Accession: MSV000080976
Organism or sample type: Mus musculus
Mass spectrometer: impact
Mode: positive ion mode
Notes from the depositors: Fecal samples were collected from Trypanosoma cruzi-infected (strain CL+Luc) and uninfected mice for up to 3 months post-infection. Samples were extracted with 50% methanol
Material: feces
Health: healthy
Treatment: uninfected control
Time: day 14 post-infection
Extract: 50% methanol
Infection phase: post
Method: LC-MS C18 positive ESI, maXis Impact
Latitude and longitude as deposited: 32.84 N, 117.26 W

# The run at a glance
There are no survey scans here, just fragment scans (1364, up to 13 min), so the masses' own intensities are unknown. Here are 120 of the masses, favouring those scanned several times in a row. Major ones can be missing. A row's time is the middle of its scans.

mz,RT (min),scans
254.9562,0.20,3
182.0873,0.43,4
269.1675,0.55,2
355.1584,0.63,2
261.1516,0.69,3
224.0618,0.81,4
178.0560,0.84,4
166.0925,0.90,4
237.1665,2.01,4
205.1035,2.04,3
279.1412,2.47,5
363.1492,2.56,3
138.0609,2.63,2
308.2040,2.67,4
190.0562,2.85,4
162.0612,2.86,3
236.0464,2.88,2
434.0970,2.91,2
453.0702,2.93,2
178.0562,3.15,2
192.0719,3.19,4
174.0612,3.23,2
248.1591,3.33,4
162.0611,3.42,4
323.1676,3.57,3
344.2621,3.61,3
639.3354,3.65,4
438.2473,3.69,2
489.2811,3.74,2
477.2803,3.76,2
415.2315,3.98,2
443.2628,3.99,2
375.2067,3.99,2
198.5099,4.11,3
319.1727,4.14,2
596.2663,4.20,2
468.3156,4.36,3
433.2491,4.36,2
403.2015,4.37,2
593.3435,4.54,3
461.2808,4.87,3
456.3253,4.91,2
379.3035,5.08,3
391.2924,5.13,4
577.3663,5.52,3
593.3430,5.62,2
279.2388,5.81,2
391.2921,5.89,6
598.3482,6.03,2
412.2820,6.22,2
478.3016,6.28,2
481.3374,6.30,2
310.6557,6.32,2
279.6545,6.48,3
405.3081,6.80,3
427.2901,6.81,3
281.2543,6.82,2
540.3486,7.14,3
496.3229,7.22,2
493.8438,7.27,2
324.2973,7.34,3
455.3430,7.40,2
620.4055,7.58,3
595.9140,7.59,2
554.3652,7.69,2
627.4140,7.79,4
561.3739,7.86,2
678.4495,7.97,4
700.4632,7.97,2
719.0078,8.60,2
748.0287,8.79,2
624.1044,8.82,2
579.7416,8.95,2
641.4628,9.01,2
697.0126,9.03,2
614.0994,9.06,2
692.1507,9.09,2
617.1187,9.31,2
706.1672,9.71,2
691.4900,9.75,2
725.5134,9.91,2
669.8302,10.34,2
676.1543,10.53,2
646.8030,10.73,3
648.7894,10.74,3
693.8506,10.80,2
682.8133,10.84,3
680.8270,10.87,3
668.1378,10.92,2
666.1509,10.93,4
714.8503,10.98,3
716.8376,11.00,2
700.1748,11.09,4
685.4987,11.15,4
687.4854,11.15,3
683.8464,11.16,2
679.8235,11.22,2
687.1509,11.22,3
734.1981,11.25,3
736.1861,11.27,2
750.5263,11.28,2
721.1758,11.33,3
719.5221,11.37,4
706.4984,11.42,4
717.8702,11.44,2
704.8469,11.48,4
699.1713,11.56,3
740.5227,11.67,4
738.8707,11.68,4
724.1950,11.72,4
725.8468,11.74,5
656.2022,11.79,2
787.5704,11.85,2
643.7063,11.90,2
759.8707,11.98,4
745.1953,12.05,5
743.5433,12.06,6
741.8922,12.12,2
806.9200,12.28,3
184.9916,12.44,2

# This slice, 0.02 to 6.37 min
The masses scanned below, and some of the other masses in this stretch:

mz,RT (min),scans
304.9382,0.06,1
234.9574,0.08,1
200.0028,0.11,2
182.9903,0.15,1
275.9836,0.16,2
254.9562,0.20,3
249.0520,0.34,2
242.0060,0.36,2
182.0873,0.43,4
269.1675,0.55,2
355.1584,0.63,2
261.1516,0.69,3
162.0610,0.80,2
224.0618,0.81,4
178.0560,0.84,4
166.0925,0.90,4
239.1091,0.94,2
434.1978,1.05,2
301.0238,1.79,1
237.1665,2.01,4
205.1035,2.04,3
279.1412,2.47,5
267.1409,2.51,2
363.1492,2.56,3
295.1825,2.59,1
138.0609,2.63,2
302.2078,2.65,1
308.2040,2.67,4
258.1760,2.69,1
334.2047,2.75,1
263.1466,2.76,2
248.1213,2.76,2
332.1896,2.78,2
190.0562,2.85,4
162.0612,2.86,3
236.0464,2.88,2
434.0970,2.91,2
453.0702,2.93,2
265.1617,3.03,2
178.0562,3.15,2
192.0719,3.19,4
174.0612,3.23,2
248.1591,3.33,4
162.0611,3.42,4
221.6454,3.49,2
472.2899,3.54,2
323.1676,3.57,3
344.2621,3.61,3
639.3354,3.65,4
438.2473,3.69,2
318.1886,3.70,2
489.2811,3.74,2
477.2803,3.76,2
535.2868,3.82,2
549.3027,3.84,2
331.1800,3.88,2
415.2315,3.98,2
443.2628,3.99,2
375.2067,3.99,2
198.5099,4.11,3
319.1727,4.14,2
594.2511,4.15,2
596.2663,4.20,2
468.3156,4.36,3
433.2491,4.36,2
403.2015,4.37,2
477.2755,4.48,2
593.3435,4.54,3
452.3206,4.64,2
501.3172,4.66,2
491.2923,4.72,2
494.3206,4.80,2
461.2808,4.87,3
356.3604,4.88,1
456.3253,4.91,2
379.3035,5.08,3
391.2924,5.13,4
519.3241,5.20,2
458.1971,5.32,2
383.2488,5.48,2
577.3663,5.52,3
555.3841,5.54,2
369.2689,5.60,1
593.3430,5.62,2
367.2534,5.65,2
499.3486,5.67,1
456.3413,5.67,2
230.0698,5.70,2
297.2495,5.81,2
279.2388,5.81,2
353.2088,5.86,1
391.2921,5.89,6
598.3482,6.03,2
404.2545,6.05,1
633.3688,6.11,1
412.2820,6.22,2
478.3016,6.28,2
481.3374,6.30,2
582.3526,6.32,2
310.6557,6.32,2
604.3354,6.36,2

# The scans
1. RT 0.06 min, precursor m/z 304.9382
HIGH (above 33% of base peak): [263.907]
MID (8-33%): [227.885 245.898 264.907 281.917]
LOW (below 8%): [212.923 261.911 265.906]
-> Reads as inorganic or metal-containing ion. (p = 0.80)

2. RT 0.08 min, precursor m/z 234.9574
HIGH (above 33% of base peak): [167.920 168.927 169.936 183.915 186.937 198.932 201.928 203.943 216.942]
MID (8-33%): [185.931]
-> Reads as inorganic or metal-containing ion. (p = 0.80)

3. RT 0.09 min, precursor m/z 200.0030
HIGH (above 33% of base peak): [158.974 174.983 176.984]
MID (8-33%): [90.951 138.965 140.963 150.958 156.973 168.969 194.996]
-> Reads as inorganic or metal-containing ion. (p = 0.80)

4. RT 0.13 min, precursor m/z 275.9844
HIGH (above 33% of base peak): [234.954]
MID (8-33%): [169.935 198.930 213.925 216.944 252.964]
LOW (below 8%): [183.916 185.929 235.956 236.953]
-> Reads as inorganic or metal-containing ion. (p = 0.80)

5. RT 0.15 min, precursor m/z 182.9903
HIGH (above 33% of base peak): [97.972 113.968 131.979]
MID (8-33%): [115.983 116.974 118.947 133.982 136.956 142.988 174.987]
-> Reads as inorganic or metal-containing ion. (p = 0.80)

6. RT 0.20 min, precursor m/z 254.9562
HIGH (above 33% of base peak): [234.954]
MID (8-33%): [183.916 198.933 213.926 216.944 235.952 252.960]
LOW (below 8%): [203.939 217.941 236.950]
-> Reads as inorganic or metal-containing ion. (p = 0.80)

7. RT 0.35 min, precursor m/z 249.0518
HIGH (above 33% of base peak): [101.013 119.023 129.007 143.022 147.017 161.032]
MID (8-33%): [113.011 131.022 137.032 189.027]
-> Probably not a sample metabolite as such: calcium adduct ion, CaC11H14N2Cl+. (p = 0.58)

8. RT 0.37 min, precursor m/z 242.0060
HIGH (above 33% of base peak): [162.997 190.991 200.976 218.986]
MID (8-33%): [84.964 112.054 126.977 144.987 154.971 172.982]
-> Reads as inorganic or metal-containing ion. (p = 0.80)

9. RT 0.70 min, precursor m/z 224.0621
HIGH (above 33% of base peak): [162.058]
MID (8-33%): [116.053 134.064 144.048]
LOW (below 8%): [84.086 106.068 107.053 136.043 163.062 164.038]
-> Tentative composition C7H14NO5S+. Another ion of the same compound would help confirm this. (p = 0.55).
Peaks: 164.038 C5H10NO3S+ (loss of C2H4O2); 162.058 C6H12NO2S+ (loss of CH2O3); 144.048 C6H10NOS+ (loss of CH4O4); 134.064 C5H12NOS+ (loss of C2H2O4); 116.053 C5H10NS+

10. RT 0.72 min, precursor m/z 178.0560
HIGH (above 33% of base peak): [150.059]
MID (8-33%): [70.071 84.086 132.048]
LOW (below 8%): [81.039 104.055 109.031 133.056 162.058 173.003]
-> C6H12NO3S+; most likely C6H11NO3S as [M+H]+. No structure assigned. (p = 0.84).
Ranked candidates for C6H11NO3S [M+H]+: 0.11 N-formyl-l-methionine, CSCCC(NC=O)C(=O)O; 0.07 2-acetamido-4-sulfanylbutanoic acid, CC(=O)NC(CCS)C(=O)O; 0.82 not listed
Peaks: 150.059 C5H12NO2S+ (loss of CO); 132.048 C5H10NOS+ (loss of CH2O2); 109.031 C3H9O2S+ (loss of C3H3NO); 104.055 C4H10NS+ (loss of C2H2O3)

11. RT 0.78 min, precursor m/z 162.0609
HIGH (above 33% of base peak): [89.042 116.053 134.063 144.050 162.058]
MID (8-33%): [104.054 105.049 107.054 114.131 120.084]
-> C6H12NO2S+; most likely C6H11NO2S as [M+H]+. No structure assigned. (p = 0.84).
Peaks: 162.058 C6H12NO2S+ precursor; 134.063 C5H12NOS+ (loss of CO); 116.053 C5H10NS+ (loss of CH2O2); 107.054 C4H11OS+ (loss of C2HNO); 104.054 C4H10NS+ (loss of C2H2O2); 89.042 C4H9S+ (loss of C2H3NO2)

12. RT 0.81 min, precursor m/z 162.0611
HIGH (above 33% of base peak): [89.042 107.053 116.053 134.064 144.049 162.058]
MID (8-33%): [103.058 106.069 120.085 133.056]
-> C6H12NO2S+; most likely C6H11NO2S as [M+H]+. No structure assigned. (p = 0.84).
Peaks: 162.058 C6H12NO2S+ precursor; 144.049 C6H10NOS+ (loss of H2O); 134.064 C5H12NOS+ (loss of CO); 116.053 C5H10NS+ (loss of CH2O2); 107.053 C4H11OS+ (loss of C2HNO); 106.069 C4H12NS+ (loss of C2O2); 103.058 C5H11S+ (loss of CHNO2); 89.042 C4H9S+ (loss of C2H3NO2)

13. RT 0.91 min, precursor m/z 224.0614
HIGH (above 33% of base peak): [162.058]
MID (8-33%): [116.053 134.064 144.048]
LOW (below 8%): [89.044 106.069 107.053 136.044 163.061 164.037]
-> Candidate ion formulas, none certain: C7H14NO5S+ 0.19.

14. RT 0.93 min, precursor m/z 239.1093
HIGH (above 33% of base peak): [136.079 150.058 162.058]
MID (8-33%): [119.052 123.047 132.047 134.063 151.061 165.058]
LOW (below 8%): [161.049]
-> Candidate ion formulas, none certain: C8H19N2O4S+ 0.14.

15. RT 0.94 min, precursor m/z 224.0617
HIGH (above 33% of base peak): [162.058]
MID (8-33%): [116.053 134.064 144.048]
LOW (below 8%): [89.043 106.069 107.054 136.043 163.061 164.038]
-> Candidate ion formulas, none certain: C7H14NO5S+ 0.19.

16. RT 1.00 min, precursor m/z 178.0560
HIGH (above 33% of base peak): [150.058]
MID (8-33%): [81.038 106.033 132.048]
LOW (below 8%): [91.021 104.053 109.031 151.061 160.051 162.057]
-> C6H12NO3S+; most likely C6H11NO3S as [M+H]+. No structure assigned. (p = 0.87).
Ranked candidates for C6H11NO3S [M+H]+: 0.11 N-formyl-l-methionine, CSCCC(NC=O)C(=O)O; 0.07 2-acetamido-4-sulfanylbutanoic acid, CC(=O)NC(CCS)C(=O)O; 0.82 not listed
Peaks: 150.058 C5H12NO2S+ (loss of CO); 132.048 C5H10NOS+ (loss of CH2O2); 109.031 C3H9O2S+ (loss of C3H3NO); 106.033 C3H8NOS+ (loss of C3H4O2); 104.053 C4H10NS+ (loss of C2H2O3); 91.021 C3H7OS+ (loss of C3H5NO2)

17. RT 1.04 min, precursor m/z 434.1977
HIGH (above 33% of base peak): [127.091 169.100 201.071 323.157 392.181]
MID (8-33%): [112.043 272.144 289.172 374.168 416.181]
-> Mass differences fit C6H10O5 to 272.144.

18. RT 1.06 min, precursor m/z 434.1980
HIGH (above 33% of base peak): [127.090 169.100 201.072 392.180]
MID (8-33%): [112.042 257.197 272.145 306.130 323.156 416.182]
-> Mass differences fit C6H10O5 to 272.145.

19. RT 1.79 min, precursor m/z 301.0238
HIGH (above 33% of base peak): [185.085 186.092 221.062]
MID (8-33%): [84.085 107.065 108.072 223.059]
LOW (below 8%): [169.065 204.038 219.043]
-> Candidate ion formulas, none certain: C12H14ClN2OS2+ 0.29.

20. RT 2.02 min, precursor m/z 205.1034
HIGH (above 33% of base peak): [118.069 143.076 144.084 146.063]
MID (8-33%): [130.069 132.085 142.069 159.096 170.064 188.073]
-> Candidate ion formulas, none certain: C8H17N2O2S+ 0.57. The first would be C8H16N2O2S as [M+H]+. Under C8H17N2O2S+: fragments: 170.064 C8H12NOS+, 159.096 C7H15N2S+, 146.063 C6H12NOS+, 144.084 C7H14NS+, 142.069 C7H12NS+, 132.085 C6H14NS+, 130.069 C6H12NS+, 118.069 C5H12NS+.

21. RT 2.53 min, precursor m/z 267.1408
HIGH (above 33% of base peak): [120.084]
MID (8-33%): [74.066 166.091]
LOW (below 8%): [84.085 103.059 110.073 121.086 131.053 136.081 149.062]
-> Tentative composition C18H19O2+. This spectrum alone may not be enough to confirm it. Much of the strong signal is not assigned to this ion.

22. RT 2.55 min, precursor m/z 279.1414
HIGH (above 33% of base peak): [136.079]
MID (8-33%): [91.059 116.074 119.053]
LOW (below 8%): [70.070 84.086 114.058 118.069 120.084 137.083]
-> Tentative composition C19H19O2+. This spectrum alone may not be enough to confirm it. Much of the strong signal is not assigned to this ion.

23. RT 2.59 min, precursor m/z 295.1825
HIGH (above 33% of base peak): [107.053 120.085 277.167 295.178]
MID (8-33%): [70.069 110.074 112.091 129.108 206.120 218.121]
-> Unknown.

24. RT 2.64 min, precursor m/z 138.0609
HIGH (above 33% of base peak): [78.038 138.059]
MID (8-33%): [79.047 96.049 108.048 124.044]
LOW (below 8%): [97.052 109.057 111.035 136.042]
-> Mass differences fit C2H2O to 96.049, C2H4O2 to 78.038.

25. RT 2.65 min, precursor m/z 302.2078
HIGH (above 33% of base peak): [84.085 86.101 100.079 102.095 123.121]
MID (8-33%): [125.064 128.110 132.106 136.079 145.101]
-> Not annotated.

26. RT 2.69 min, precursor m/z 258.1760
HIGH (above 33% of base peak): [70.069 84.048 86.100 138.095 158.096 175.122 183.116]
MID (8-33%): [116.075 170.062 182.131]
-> Unassigned.

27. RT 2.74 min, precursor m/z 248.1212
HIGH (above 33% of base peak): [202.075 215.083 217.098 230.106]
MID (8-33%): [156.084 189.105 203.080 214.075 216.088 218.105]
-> Reads as metal adduct ion. (p = 0.51)

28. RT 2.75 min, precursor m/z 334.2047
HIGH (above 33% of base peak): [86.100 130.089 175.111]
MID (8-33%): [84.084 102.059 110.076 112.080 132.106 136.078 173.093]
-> Tentative composition C16H32NO4S+. This spectrum alone may not be enough to confirm it. Much of the strong signal is not assigned to this ion.

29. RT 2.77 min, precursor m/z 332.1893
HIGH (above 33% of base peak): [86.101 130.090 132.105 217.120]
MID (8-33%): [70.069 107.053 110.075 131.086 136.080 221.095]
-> Tentative composition C19H26NO4+. A better scan would help confirm this. Much of the strong signal is not assigned to this ion.

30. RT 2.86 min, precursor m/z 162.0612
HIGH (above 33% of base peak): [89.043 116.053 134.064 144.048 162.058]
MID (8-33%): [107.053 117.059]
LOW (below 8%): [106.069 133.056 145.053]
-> C6H12NO2S+; most likely C6H11NO2S as [M+H]+. No structure assigned. (p = 0.83).
Peaks: 162.058 C6H12NO2S+ precursor; 144.048 C6H10NOS+ (loss of H2O); 134.064 C5H12NOS+ (loss of CO); 116.053 C5H10NS+ (loss of CH2O2); 107.053 C4H11OS+ (loss of C2HNO); 106.069 C4H12NS+ (loss of C2O2); 89.043 C4H9S+ (loss of C2H3NO2)

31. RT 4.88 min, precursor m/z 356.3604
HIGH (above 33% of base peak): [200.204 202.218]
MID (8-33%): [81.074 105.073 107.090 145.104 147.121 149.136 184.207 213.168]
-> Unknown.

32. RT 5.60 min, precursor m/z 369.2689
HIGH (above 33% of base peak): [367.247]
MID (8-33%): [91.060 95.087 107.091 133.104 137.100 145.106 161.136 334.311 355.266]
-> Tentative composition C21H37O5+. A better scan would help confirm this.

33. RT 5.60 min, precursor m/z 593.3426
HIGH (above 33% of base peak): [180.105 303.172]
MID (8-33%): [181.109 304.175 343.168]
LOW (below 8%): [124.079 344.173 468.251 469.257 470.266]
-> Ion formula C33H45N4O6+; adduct and structure open.

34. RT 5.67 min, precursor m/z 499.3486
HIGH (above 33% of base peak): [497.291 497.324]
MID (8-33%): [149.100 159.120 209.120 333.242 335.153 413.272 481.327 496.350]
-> Unknown.

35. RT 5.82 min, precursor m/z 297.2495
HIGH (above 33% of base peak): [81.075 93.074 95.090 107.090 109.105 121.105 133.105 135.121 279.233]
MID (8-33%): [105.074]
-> Not annotated.

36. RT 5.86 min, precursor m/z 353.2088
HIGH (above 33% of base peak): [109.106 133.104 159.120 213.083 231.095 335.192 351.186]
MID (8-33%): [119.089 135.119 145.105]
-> Not annotated.

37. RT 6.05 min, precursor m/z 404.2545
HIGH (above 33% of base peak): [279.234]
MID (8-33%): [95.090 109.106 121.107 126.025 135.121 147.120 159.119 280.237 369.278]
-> Unknown.

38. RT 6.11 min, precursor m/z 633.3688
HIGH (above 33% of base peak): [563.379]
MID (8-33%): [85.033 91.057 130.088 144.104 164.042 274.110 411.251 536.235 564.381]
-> Unknown.

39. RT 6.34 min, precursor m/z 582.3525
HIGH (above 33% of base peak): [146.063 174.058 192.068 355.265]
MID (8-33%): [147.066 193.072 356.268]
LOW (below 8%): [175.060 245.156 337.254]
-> Tentative composition C30H50N3O6S+. The selected precursor is its M+2 isotope peak. (p = 0.57)

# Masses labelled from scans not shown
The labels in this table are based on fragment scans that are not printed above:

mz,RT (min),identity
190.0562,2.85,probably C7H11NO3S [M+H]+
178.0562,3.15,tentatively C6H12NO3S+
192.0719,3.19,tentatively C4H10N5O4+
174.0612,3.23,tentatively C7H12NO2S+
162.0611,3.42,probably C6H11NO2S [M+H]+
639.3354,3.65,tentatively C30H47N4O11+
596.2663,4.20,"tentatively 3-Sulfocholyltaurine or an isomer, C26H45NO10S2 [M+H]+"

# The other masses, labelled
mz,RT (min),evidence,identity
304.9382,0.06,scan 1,probably an inorganic or metal-containing ion
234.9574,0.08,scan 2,probably an inorganic or metal-containing ion
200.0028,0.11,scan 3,probably an inorganic or metal-containing ion
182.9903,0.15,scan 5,probably an inorganic or metal-containing ion
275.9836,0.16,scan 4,probably an inorganic or metal-containing ion
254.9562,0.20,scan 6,probably an inorganic or metal-containing ion
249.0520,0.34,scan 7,probably a calcium adduct ion
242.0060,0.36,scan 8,probably an inorganic or metal-containing ion
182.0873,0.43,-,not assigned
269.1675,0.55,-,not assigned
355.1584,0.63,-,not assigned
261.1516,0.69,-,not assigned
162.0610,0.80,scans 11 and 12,probably C6H11NO2S [M+H]+
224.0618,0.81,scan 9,tentatively C7H14NO5S+
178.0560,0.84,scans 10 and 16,probably C6H11NO3S [M+H]+
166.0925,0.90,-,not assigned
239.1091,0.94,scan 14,not assigned
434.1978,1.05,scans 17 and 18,not assigned
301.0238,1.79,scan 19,not assigned
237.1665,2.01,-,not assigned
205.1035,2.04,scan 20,not assigned
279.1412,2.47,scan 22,tentatively C19H19O2+ (the spectrum may be mixed)
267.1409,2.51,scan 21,tentatively C18H19O2+ (the spectrum may be mixed)
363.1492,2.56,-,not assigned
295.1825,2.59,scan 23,not assigned
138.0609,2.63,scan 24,not assigned
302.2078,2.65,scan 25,not assigned
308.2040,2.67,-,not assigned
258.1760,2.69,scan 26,not assigned
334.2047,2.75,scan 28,tentatively C16H32NO4S+ (the spectrum may be mixed)
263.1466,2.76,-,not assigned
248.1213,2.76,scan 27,probably a metal adduct ion
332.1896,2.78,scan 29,tentatively C19H26NO4+ (the spectrum may be mixed)
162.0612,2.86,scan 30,probably C6H11NO2S [M+H]+
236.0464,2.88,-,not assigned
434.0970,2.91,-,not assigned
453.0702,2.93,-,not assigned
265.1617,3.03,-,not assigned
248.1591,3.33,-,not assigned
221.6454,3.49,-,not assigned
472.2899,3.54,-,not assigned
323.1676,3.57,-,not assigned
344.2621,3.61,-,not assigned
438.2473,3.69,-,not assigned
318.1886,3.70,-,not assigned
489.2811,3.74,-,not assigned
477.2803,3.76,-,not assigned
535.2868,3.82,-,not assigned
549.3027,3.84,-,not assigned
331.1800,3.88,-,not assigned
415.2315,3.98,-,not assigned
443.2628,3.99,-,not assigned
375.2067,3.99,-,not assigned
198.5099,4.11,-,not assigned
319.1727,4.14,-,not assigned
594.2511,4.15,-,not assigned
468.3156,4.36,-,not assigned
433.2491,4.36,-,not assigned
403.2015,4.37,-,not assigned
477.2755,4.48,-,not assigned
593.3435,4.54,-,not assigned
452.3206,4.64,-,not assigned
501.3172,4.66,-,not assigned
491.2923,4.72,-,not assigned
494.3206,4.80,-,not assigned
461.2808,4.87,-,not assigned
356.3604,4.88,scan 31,not assigned
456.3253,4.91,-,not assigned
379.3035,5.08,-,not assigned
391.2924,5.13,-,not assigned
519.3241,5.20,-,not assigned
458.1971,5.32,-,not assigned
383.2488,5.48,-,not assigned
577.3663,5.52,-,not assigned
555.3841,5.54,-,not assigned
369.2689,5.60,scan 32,tentatively C21H37O5+
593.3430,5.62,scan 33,probably C33H45N4O6+
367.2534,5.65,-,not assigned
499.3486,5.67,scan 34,not assigned
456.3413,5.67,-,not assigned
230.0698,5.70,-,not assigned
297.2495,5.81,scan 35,not assigned
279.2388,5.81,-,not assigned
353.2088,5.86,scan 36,not assigned
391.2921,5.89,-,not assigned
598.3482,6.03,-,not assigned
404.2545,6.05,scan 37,not assigned
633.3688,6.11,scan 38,not assigned
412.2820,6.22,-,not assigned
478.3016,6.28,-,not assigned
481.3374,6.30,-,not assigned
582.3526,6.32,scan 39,perhaps an isotope peak of C30H50N3O6S+
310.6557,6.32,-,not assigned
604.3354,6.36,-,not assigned